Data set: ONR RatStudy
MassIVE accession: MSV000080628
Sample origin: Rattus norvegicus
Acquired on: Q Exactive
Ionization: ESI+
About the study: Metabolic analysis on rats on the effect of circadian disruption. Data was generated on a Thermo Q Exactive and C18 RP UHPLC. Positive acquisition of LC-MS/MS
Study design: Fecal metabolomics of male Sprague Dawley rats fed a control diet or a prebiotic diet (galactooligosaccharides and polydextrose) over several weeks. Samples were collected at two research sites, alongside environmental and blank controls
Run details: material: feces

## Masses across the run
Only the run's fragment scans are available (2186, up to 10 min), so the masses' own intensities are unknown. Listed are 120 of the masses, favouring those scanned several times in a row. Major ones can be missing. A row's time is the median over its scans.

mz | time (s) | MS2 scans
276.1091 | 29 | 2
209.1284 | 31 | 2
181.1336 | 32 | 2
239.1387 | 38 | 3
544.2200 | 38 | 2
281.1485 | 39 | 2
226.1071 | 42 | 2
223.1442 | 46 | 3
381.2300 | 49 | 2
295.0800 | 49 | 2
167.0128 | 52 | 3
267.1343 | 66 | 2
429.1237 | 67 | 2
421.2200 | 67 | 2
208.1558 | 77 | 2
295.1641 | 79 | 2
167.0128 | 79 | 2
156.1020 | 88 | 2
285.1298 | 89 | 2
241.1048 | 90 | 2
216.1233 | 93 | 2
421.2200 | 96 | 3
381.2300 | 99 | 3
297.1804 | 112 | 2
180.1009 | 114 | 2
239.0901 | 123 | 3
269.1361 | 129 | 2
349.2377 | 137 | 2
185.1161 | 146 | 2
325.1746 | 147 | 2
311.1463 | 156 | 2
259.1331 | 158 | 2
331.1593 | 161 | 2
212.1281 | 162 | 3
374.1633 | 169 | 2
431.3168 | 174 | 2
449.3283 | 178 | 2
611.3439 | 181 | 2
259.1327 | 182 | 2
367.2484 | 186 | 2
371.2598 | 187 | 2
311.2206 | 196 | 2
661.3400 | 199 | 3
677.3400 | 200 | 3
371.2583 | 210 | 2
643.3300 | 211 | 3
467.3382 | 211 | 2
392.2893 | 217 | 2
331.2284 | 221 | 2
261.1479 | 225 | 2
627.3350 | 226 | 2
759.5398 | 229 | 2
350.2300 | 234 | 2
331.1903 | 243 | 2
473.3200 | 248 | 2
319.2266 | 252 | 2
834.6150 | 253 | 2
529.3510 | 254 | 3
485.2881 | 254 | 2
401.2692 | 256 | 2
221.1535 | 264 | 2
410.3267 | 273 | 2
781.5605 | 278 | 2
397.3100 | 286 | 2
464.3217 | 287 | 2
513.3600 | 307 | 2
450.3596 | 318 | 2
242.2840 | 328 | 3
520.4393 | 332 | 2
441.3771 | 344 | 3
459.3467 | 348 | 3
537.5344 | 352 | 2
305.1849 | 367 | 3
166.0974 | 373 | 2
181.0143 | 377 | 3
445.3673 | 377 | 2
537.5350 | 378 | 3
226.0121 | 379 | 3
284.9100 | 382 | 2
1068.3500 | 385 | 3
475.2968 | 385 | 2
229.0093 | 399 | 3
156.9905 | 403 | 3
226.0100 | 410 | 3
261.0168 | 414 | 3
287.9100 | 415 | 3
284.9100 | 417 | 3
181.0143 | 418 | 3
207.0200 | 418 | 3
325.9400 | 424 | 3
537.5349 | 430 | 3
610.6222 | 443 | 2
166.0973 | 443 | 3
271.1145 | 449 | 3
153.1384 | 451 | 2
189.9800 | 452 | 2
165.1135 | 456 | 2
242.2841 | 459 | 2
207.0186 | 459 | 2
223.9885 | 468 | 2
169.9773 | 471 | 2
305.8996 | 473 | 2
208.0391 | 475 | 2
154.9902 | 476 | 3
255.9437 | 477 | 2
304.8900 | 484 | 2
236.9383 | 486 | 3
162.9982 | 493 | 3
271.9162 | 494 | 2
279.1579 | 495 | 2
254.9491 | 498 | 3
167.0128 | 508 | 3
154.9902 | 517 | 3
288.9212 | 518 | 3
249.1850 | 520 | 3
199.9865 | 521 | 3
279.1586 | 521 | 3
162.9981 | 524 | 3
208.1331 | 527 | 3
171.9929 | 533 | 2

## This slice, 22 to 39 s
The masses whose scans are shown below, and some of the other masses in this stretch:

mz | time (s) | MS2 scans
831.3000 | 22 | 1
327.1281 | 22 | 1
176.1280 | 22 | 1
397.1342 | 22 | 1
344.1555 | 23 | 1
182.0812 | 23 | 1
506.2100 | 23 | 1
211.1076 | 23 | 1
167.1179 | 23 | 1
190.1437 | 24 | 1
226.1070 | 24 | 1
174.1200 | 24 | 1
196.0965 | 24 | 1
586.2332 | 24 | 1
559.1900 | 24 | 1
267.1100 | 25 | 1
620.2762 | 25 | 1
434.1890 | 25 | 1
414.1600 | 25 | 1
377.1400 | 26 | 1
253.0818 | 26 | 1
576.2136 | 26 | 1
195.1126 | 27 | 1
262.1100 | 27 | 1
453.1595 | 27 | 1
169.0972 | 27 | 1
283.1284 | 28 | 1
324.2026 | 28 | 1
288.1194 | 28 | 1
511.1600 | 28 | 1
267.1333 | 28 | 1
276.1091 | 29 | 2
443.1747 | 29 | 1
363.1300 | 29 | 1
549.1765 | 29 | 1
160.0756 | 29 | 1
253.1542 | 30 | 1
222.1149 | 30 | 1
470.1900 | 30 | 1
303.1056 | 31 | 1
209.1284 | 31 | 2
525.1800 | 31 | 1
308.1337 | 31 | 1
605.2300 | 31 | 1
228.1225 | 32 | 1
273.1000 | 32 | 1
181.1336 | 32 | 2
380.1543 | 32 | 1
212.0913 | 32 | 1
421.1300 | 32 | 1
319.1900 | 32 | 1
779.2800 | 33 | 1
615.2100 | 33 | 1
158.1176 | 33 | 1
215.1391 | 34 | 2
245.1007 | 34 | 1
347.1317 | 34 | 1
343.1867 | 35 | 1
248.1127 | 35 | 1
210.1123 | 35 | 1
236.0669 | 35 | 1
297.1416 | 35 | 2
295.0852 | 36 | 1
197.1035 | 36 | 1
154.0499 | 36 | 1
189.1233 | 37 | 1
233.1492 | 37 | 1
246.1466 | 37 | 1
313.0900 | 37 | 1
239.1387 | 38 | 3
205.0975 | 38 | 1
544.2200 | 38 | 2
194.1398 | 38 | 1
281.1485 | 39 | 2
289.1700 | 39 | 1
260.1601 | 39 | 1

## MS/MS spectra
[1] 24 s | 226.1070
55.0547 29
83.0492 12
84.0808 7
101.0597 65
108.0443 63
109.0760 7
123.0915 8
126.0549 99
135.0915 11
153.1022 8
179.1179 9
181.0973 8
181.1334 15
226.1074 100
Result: C11H16NO4+; most likely C11H15NO4 as [M+H]+. No structure assigned. (p = 0.80).
Chance of each structure for C11H15NO4 [M+H]+: 24% 5-(3-hydroxy-2-methyl-4-oxo-1-pyridinyl)pentanoic acid, Cc1c(O)c(=O)ccn1CCCCC(=O)O | 76% something else
Annotated peaks: m/z 55.0547 C4H7+ | m/z 83.0492 C5H7O+ | m/z 84.0808 C5H10N+ | m/z 101.0597 C5H9O2+ | m/z 108.0443 C6H6NO+ | m/z 126.0549 C6H8NO2+ | m/z 226.1074 precursor

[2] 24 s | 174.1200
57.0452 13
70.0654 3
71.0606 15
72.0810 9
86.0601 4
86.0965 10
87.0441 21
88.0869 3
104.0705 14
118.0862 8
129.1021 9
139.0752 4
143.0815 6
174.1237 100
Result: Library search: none. No formula scored well.

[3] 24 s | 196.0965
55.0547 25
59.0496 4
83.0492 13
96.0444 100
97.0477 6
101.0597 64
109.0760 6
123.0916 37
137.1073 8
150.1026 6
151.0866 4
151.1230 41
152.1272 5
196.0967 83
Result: C10H14NO3+; most likely C10H13NO3 as [M+H]+. No structure assigned. (p = 0.75).
Chance of each structure for C10H13NO3 [M+H]+: 10% 5-(4-oxo-1-pyridinyl)pentanoic acid, O=C(O)CCCCn1ccc(=O)cc1 | 90% something else
Annotated peaks: m/z 55.0547 C4H7+ | m/z 83.0492 C5H7O+ | m/z 96.0444 C5H6NO+ | m/z 101.0597 C5H9O2+ | m/z 196.0967 precursor

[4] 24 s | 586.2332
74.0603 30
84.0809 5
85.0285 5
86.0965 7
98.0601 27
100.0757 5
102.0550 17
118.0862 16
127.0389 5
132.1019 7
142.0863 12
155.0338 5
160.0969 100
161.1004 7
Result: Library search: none. Tentative formulas, best first: C23H40NO16+, score 0.51. Under C23H40NO16+: fragment formulas: 160.0969 C7H14NO3+, 155.0338 C7H7O4+, 127.0389 C6H7O3+, 85.0285 C4H5O2+.

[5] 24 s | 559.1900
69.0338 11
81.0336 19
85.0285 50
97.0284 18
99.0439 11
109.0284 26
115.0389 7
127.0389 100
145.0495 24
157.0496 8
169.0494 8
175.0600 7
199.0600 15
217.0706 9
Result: C21H35O17+; most likely C21H34O17 as [M+H]+. No structure assigned. (p = 0.75).
Annotated peaks: m/z 69.0338 C4H5O+ | m/z 81.0336 C5H5O+ | m/z 85.0285 C4H5O2+ | m/z 97.0284 C5H5O2+ | m/z 99.0439 C5H7O2+ | m/z 109.0284 C6H5O2+ | m/z 115.0389 C5H7O3+ | m/z 127.0389 C6H7O3+ | m/z 145.0495 C6H9O4+ | m/z 157.0496 C7H9O4+ | m/z 169.0494 C8H9O4+ | m/z 175.0600 C7H11O5+ | m/z 199.0600 C9H11O5+ | m/z 217.0706 C9H13O6+

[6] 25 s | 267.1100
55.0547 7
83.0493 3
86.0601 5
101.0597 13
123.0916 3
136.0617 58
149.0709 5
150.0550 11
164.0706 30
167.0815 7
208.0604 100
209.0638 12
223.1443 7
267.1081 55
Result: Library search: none. No formula scored well. Fragments with one fitting formula: 86.0601 C4H8NO+, 55.0547 C4H7+.

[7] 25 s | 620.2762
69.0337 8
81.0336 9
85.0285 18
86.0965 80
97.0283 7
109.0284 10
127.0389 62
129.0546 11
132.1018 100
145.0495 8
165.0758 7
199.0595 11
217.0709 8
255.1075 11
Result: Tentative composition C24H46NO17+. (p = 0.74).
Annotated peaks: m/z 69.0337 C4H5O+ | m/z 81.0336 C5H5O+ | m/z 85.0285 C4H5O2+ | m/z 86.0965 C5H12N+ | m/z 97.0283 C5H5O2+ | m/z 109.0284 C6H5O2+ | m/z 127.0389 C6H7O3+ | m/z 129.0546 C6H9O3+ | m/z 132.1018 C6H14NO2+ | m/z 145.0495 C6H9O4+ | m/z 165.0758 C6H13O5+ | m/z 199.0595 C9H11O5+ | m/z 217.0709 C9H13O6+ | m/z 255.1075 C9H19O8+

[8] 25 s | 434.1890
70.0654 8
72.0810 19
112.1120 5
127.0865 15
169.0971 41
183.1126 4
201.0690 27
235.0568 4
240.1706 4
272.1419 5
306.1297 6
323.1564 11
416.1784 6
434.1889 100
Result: C17H32N5O4S2+; most likely C17H31N5O4S2 as [M+H]+. No structure assigned. (p = 0.87). Class: Carboxylic acids and derivatives.
Annotated peaks: m/z 70.0654 C4H8N+ | m/z 72.0810 C4H10N+ | m/z 112.1120 C7H14N+ | m/z 127.0865 C6H11N2O+ | m/z 169.0971 C8H13N2O2+ | m/z 183.1126 C9H15N2O2+ | m/z 240.1706 C12H22N3O2+ | m/z 272.1419 C12H22N3O2S+ | m/z 306.1297 C12H24N3O2S2+ | m/z 323.1564 C12H27N4O2S2+ | m/z 416.1784 C17H30N5O3S2+ | m/z 434.1889 precursor

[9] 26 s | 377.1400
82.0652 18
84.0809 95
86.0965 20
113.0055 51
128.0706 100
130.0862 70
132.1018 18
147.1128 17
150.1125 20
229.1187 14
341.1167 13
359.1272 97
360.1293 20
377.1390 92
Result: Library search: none. No formula scored well. Fragments with one fitting formula: 150.1125 C6H16NO3+, 86.0965 C5H12N+, 84.0809 C5H10N+, 82.0652 C5H8N+. Possible markers: 86.0965 (leucine or isoleucine immonium), 84.0809 (lysine or pipecolate immonium).

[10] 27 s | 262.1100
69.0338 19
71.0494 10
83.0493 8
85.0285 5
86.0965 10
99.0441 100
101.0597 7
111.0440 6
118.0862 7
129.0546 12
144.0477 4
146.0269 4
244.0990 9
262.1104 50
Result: Tentative composition C11H20NO4S+. (p = 0.74).
Annotated peaks: m/z 69.0338 C4H5O+ | m/z 71.0494 C4H7O+ | m/z 83.0493 C5H7O+ | m/z 85.0285 C4H5O2+ | m/z 86.0965 C5H12N+ | m/z 99.0441 C5H7O2+ | m/z 101.0597 C5H9O2+ | m/z 111.0440 C6H7O2+ | m/z 118.0862 C5H12NO2+ | m/z 129.0546 C6H9O3+ | m/z 146.0269 C5H8NO2S+ | m/z 244.0990 C11H18NO3S+ | m/z 262.1104 precursor

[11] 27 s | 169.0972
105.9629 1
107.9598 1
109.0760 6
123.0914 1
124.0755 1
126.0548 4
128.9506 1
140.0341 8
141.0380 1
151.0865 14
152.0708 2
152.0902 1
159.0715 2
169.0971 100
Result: C8H13N2O2+; most likely C8H12N2O2 as [M+H]+. No structure assigned. (p = 0.81).
Annotated peaks: m/z 109.0760 C6H9N2+ | m/z 123.0914 C7H11N2+ | m/z 124.0755 C7H10NO+ | m/z 126.0548 C6H8NO2+ | m/z 151.0865 C8H11N2O+ | m/z 152.0708 C8H10NO2+ | m/z 169.0971 precursor

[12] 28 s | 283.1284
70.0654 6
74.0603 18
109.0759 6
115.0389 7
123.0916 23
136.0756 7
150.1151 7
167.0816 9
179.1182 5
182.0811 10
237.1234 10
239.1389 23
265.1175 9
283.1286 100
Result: [M+H]+ of C13H18N2O5; probably Thr-Tyr, CC(O)C(N)C(=O)NC(Cc1ccc(O)cc1)C(=O)O or a near isomer. (p = 0.71). Class: Carboxylic acids and derivatives.
Annotated peaks: m/z 70.0654 C4H8N+ | m/z 74.0603 C3H8NO+ | m/z 109.0759 C6H9N2+ | m/z 115.0389 C5H7O3+ | m/z 123.0916 C7H11N2+ | m/z 136.0756 C8H10NO+ | m/z 150.1151 C9H14N2+• | m/z 167.0816 C8H11N2O2+ | m/z 179.1182 C10H15N2O+ | m/z 182.0811 C9H12NO3+ | m/z 237.1234 C12H17N2O3+ | m/z 239.1389 C12H19N2O3+ | m/z 265.1175 C13H17N2O4+ | m/z 283.1286 precursor

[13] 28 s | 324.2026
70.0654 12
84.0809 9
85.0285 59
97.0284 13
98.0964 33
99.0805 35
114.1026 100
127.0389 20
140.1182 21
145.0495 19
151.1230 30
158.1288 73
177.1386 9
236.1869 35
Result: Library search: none. Tentative formulas, best first: C15H26N5O3+, score 0.17. Fragments with one fitting formula: 151.1230 C9H15N2+, 98.0964 C6H12N+, 85.0285 C4H5O2+, 84.0809 C5H10N+, 70.0654 C4H8N+.

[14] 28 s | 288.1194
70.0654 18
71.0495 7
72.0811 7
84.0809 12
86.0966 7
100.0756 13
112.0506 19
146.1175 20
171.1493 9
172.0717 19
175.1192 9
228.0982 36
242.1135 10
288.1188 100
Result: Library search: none. Tentative formulas, best first: C11H18N3O6+, score 0.86. Top candidate: [M+H]+ of C11H17N3O6. Under C11H18N3O6+: peaks explained: 242.1135 C10H16N3O4+, 228.0982 C9H14N3O4+, 172.0717 C6H10N3O3+, 146.1175 C7H16NO2+, 112.0506 C4H6N3O+, 100.0756 C5H10NO+, 86.0966 C5H12N+, 84.0809 C5H10N+, 72.0811 C4H10N+, 71.0495 C4H7O+, 70.0654 C4H8N+. Precursor loses CH2O2 to 242.1135, C2H4O2 to 228.0982.

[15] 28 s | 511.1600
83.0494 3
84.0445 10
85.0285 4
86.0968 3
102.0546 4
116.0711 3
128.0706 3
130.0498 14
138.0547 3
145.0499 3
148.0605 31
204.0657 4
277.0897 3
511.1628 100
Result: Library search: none. No formula scored well. Fragments with one fitting formula: 130.0498 C5H8NO3+, 116.0711 C5H10NO2+, 102.0546 C4H8NO2+, 86.0968 C5H12N+, 85.0285 C4H5O2+, 84.0445 C4H6NO+. Possible markers: 84.0445 (glutamate or glutamine fragment).

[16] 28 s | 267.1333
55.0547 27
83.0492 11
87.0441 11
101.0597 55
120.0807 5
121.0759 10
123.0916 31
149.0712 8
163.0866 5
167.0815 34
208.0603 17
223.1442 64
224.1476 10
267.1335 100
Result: Tentative composition C13H19N2O4+. Another ion of the same compound would help confirm this. (p = 0.83).
Annotated peaks: m/z 55.0547 C4H7+ | m/z 83.0492 C5H7O+ | m/z 87.0441 C4H7O2+ | m/z 101.0597 C5H9O2+ | m/z 120.0807 C8H10N+ | m/z 121.0759 C7H9N2+ | m/z 123.0916 C7H11N2+ | m/z 149.0712 C8H9N2O+ | m/z 163.0866 C9H11N2O+ | m/z 167.0815 C8H11N2O2+ | m/z 208.0603 C10H10NO4+ | m/z 223.1442 C12H19N2O2+ | m/z 267.1335 precursor

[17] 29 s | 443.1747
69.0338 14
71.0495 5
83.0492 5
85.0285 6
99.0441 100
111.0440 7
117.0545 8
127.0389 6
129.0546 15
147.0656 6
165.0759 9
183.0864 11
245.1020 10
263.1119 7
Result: Tentative composition C18H27N4O9+. A better scan would help confirm this. (p = 0.66).
Chance of each structure for C18H26N4O9 [M+H]+: 13% NC(CO)C(=O)NC(CO)C(=O)NC(CO)C(=O)NC(Cc1ccc(O)cc1)C(=O)O (in silico) | 87% something else
Annotated peaks: m/z 69.0338 C4H5O+ | m/z 71.0495 C4H7O+ | m/z 83.0492 C5H7O+ | m/z 85.0285 C4H5O2+ | m/z 99.0441 C5H7O2+ | m/z 111.0440 C6H7O2+ | m/z 117.0545 C5H9O3+ | m/z 127.0389 C6H7O3+ | m/z 129.0546 C6H9O3+ | m/z 165.0759 C6H13O5+

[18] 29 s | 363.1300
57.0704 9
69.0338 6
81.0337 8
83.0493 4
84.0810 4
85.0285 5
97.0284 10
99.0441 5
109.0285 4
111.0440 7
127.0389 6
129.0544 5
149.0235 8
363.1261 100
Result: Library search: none. Tentative formulas, best first: C16H19N4O6+, score 0.18. Fragments with one fitting formula: 85.0285 C4H5O2+, 84.0810 C5H10N+, 57.0704 C4H9+. Possible markers: 84.0810 (lysine or pipecolate immonium).

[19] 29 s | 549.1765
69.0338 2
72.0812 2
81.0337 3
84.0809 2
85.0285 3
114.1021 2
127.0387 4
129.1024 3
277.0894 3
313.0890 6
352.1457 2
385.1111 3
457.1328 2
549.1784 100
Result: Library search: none. No formula scored well. Fragments with one fitting formula: 114.1021 C5H12N3+, 85.0285 C4H5O2+, 84.0809 C5H10N+, 72.0812 C4H10N+. Possible markers: 84.0809 (lysine or pipecolate immonium).

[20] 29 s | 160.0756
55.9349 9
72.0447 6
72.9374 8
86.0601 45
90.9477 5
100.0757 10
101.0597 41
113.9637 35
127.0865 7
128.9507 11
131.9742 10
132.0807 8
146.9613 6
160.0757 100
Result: C10H10NO+; most likely C10H9NO as [M+H]+. No structure assigned.

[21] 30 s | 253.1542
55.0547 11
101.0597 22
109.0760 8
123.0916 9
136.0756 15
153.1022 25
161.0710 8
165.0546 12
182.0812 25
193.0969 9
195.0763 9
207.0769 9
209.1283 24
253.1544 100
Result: [M+H]+ of C13H20N2O3; probably NCCCCNC(Cc1ccc(O)cc1)C(=O)O or a near isomer. (p = 0.73).
Chance of each structure for C13H20N2O3 [M+H]+: 39% NCCCCNC(Cc1ccc(O)cc1)C(=O)O | 61% something else
Annotated peaks: m/z 55.0547 C4H7+ | m/z 101.0597 C5H9O2+ | m/z 109.0760 C6H9N2+ | m/z 123.0916 C7H11N2+ | m/z 136.0756 C8H10NO+ | m/z 153.1022 C8H13N2O+ | m/z 165.0546 C9H9O3+ | m/z 182.0812 C9H12NO3+ | m/z 193.0969 C10H13N2O2+ | m/z 195.0763 C9H11N2O3+ | m/z 209.1283 C11H17N2O2+ | m/z 253.1544 precursor

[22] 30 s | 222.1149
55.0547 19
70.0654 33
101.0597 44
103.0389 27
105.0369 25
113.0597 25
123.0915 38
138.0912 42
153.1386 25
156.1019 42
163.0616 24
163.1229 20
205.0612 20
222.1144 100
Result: Tentative composition C9H20NO3S+. This spectrum alone may not be enough to confirm it. (p = 0.82).
Annotated peaks: m/z 55.0547 C4H7+ | m/z 70.0654 C4H8N+ | m/z 101.0597 C5H9O2+ | m/z 103.0389 C4H7O3+ | m/z 105.0369 C4H9OS+ | m/z 113.0597 C6H9O2+ | m/z 138.0912 C8H12NO+ | m/z 156.1019 C8H14NO2+ | m/z 222.1144 precursor

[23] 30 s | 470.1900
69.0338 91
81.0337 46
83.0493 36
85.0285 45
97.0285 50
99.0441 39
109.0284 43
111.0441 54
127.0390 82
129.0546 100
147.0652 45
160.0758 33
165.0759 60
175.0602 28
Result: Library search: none. No formula scored well. Fragments with one fitting formula: 85.0285 C4H5O2+.

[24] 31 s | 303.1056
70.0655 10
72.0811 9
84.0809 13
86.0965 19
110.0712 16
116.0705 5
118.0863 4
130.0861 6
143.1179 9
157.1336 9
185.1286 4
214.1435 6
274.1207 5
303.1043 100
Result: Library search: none. No formula scored well. Fragments with one fitting formula: 118.0863 C5H12NO2+, 116.0705 C5H10NO2+, 86.0965 C5H12N+, 84.0809 C5H10N+, 72.0811 C4H10N+, 70.0655 C4H8N+. Possible markers: 86.0965 (leucine or isoleucine immonium), 84.0809 (lysine or pipecolate immonium), 70.0655 (proline immonium).

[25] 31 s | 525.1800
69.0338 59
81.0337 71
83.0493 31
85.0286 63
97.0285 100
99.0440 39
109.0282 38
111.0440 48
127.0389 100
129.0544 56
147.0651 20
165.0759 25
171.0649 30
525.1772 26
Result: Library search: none. No formula scored well. Fragments with one fitting formula: 85.0286 C4H5O2+.

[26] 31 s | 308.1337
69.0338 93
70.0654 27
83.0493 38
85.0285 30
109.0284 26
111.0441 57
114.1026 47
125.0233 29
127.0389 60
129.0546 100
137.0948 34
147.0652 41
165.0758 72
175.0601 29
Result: Tentative composition C12H22NO8+. (p = 0.77).
Annotated peaks: m/z 69.0338 C4H5O+ | m/z 83.0493 C5H7O+ | m/z 85.0285 C4H5O2+ | m/z 109.0284 C6H5O2+ | m/z 111.0441 C6H7O2+ | m/z 125.0233 C6H5O3+ | m/z 127.0389 C6H7O3+ | m/z 129.0546 C6H9O3+ | m/z 147.0652 C6H11O4+ | m/z 165.0758 C6H13O5+ | m/z 175.0601 C7H11O5+

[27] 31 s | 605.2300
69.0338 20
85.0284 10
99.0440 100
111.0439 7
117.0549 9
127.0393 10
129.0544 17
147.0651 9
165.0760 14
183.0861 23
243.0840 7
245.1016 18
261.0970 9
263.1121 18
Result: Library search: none. No formula scored well. Fragments with one fitting formula: 117.0549 C5H9O3+, 85.0284 C4H5O2+.

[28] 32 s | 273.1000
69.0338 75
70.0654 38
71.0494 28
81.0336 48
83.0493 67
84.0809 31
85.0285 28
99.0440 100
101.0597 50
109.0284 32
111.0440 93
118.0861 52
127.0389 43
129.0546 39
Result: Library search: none. Tentative formulas, best first: C11H18N2O4P+, score 0.74; C10H17N4O3S+, score 0.10; C12H18ClN2O3+, score 0.09. Top candidate: [M+H]+ of C11H17N2O4P. Under C11H18N2O4P+: peaks explained: 84.0809 C5H10N+, 83.0493 C5H7O+, 81.0336 C5H5O+, 71.0494 C4H7O+, 70.0654 C4H8N+, 69.0338 C4H5O+.

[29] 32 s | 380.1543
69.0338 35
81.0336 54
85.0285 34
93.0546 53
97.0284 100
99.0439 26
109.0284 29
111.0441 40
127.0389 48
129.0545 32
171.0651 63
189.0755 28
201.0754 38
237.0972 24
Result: C15H26NO10+; most likely C15H22O10 as [M+NH4]+. No structure assigned. (p = 0.77).
Annotated peaks: m/z 69.0338 C4H5O+ | m/z 81.0336 C5H5O+ | m/z 85.0285 C4H5O2+ | m/z 93.0546 C3H9O3+ | m/z 97.0284 C5H5O2+ | m/z 99.0439 C5H7O2+ | m/z 109.0284 C6H5O2+ | m/z 111.0441 C6H7O2+ | m/z 127.0389 C6H7O3+ | m/z 129.0545 C6H9O3+ | m/z 171.0651 C8H11O4+ | m/z 189.0755 C8H13O5+ | m/z 201.0754 C9H13O5+ | m/z 237.0972 C9H17O7+

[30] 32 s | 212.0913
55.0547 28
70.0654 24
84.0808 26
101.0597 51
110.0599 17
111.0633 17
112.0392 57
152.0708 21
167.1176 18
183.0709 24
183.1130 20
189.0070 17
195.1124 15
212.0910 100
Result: Tentative composition C10H14NO4+. (p = 0.53).
Annotated peaks: m/z 55.0547 C4H7+ | m/z 70.0654 C4H8N+ | m/z 84.0808 C5H10N+ | m/z 101.0597 C5H9O2+ | m/z 110.0599 C6H8NO+ | m/z 112.0392 C5H6NO2+ | m/z 152.0708 C8H10NO2+ | m/z 212.0910 precursor

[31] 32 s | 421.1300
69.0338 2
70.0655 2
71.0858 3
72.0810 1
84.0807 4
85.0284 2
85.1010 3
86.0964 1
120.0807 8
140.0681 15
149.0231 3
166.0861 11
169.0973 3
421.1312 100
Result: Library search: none. Tentative formulas, best first: C25H17N4O3+, score 0.09. Fragments with one fitting formula: 120.0807 C8H10N+, 86.0964 C5H12N+, 85.1010 C6H13+, 85.0284 C4H5O2+, 84.0807 C5H10N+, 72.0810 C4H10N+, 71.0858 C5H11+, 70.0655 C4H8N+. Possible markers: 120.0807 (phenylalanine immonium), 84.0807 (lysine or pipecolate immonium).

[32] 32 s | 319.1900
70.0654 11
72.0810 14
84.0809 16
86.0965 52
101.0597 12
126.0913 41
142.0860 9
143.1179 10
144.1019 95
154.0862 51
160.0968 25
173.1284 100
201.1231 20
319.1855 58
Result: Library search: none. No formula scored well. Fragments with one fitting formula: 86.0965 C5H12N+, 84.0809 C5H10N+, 72.0810 C4H10N+, 70.0654 C4H8N+. Possible markers: 86.0965 (leucine or isoleucine immonium), 84.0809 (lysine or pipecolate immonium).

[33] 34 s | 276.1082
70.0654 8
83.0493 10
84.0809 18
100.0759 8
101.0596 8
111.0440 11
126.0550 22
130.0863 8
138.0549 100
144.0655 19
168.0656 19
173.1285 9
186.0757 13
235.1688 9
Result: [M+H-H2O]+ of C11H19NO8, probably N-Acetylmuramic Acid, CC(=O)NC1C(O)OC(CO)C(O)C1OC(C)C(=O)O. (p = 0.70). Class: Organooxygen compounds.
Chance of each structure: 70% N-Acetylmuramic Acid, CC(=O)NC1C(O)OC(CO)C(O)C1OC(C)C(=O)O as [M+H-H2O]+ | 13% CC(O)=NC1C2OCC(O2)C(O)C1OC(C)C(=O)O as [M+H]+ | 17% something else
Annotated peaks: m/z 70.0654 C4H8N+ | m/z 83.0493 C5H7O+ | m/z 84.0809 C5H10N+ | m/z 100.0759 C5H10NO+ | m/z 101.0596 C5H9O2+ | m/z 111.0440 C6H7O2+ | m/z 126.0550 C6H8NO2+ | m/z 130.0863 C6H12NO2+ | m/z 138.0549 C7H8NO2+ | m/z 144.0655 C6H10NO3+ | m/z 168.0656 C8H10NO3+ | m/z 186.0757 C8H12NO4+

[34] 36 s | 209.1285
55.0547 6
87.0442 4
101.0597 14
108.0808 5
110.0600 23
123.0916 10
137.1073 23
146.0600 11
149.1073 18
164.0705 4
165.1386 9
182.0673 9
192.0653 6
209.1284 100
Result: Tentative composition C11H17N2O2+. (p = 0.78).
Annotated peaks: m/z 55.0547 C4H7+ | m/z 87.0442 C4H7O2+ | m/z 101.0597 C5H9O2+ | m/z 108.0808 C7H10N+ | m/z 110.0600 C6H8NO+ | m/z 123.0916 C7H11N2+ | m/z 137.1073 C8H13N2+ | m/z 146.0600 C9H8NO+ | m/z 149.1073 C9H13N2+ | m/z 164.0705 C9H10NO2+ | m/z 165.1386 C10H17N2+ | m/z 209.1284 precursor

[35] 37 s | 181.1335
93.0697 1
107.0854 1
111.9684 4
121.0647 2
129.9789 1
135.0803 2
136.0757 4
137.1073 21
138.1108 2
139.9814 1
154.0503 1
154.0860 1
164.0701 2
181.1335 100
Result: Tentative composition C10H17N2O+. (p = 0.76).
Annotated peaks: m/z 93.0697 C7H9+ | m/z 107.0854 C8H11+ | m/z 121.0647 C8H9O+ | m/z 135.0803 C9H11O+ | m/z 136.0757 C8H10NO+ | m/z 137.1073 C8H13N2+ | m/z 181.1335 precursor

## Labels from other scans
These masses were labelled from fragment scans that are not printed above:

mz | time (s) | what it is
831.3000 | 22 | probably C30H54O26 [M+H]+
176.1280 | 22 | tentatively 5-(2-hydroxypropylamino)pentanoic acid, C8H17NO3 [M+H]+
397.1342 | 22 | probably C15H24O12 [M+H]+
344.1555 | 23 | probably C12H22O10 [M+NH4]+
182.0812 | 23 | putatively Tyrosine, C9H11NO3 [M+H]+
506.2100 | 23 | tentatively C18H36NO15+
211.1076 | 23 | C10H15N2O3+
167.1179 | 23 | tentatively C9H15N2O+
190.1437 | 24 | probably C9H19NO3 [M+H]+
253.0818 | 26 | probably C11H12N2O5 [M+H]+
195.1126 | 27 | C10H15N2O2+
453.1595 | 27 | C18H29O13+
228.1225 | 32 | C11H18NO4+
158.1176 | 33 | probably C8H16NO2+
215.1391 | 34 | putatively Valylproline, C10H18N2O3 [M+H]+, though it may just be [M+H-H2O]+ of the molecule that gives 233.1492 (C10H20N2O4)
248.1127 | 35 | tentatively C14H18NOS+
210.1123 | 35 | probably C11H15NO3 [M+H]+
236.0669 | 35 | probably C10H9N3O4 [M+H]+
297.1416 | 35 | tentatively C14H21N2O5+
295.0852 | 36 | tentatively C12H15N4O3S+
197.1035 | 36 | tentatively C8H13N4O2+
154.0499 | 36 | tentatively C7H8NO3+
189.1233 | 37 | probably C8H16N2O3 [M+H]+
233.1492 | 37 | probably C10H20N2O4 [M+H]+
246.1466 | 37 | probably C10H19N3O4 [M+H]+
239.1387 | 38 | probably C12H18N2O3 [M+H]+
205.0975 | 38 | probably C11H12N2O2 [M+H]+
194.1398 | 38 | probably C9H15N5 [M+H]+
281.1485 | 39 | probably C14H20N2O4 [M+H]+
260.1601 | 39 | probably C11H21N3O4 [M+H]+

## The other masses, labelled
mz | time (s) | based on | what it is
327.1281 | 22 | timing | probably [M+H]+ of the molecule that gives 344.1555 (C12H22O10)
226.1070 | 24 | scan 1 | probably C11H15NO4 [M+H]+
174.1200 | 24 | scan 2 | not assigned
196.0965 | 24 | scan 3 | probably C10H13NO3 [M+H]+
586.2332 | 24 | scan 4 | not assigned
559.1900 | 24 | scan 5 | probably C21H34O17 [M+H]+
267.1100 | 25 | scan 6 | not assigned
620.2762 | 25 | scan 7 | tentatively C24H46NO17+
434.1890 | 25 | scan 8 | probably C17H31N5O4S2 [M+H]+
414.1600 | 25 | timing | probably [M+NH4]+ of the molecule that gives 397.1342 (C15H24O12)
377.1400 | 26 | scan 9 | not assigned
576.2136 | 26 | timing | probably [M+NH4]+ of the molecule that gives 559.1900 (C21H34O17)
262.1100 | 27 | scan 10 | tentatively C11H20NO4S+
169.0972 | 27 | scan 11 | probably C8H12N2O2 [M+H]+
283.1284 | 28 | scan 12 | likely Thr-Tyr or an isomer, C13H18N2O5 [M+H]+
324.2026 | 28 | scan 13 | not assigned
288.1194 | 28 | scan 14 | not assigned
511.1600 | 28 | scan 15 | not assigned
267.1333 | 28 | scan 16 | tentatively C13H19N2O4+
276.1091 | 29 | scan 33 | likely N-Acetylmuramic Acid, C11H19NO8 [M+H-H2O]+
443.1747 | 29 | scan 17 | tentatively C18H27N4O9+
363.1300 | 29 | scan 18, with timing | probably [M+H]+ of the molecule that gives 380.1543 (C15H22O10)
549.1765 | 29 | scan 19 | not assigned
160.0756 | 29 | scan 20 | probably C10H9NO [M+H]+
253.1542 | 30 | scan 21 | likely NCCCCNC(Cc1ccc(O)cc1)C(=O)O or an isomer, C13H20N2O3 [M+H]+
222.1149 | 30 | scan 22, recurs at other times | tentatively C9H20NO3S+ (perhaps background, or a peak's tail)
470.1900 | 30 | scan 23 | not assigned
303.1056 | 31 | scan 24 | not assigned
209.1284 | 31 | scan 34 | tentatively C11H17N2O2+
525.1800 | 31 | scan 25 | not assigned
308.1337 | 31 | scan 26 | tentatively C12H22NO8+
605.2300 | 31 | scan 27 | not assigned
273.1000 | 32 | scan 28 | not assigned
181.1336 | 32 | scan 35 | tentatively C10H17N2O+
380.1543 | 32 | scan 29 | probably C15H22O10 [M+NH4]+
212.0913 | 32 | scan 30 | tentatively C10H14NO4+
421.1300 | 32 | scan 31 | not assigned
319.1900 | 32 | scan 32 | not assigned
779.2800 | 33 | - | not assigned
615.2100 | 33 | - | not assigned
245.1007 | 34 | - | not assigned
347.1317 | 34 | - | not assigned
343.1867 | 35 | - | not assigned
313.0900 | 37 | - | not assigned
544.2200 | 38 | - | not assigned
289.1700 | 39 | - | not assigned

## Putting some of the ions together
- At 22 s, 2 masses probably come from one molecule, C15H24O12: 397.1342 [M+H]+ and 414.1600 [M+NH4]+.
- At 23 s, 2 masses probably come from one molecule, C12H22O10: 344.1555 [M+NH4]+ and 327.1281 [M+H]+.
- At 24 s, 2 masses probably come from one molecule, C21H34O17: 559.1900 [M+H]+ and 576.2136 [M+NH4]+.
- At 32 s, 2 masses probably come from one molecule, C15H22O10: 380.1543 [M+NH4]+ and 363.1300 [M+H]+.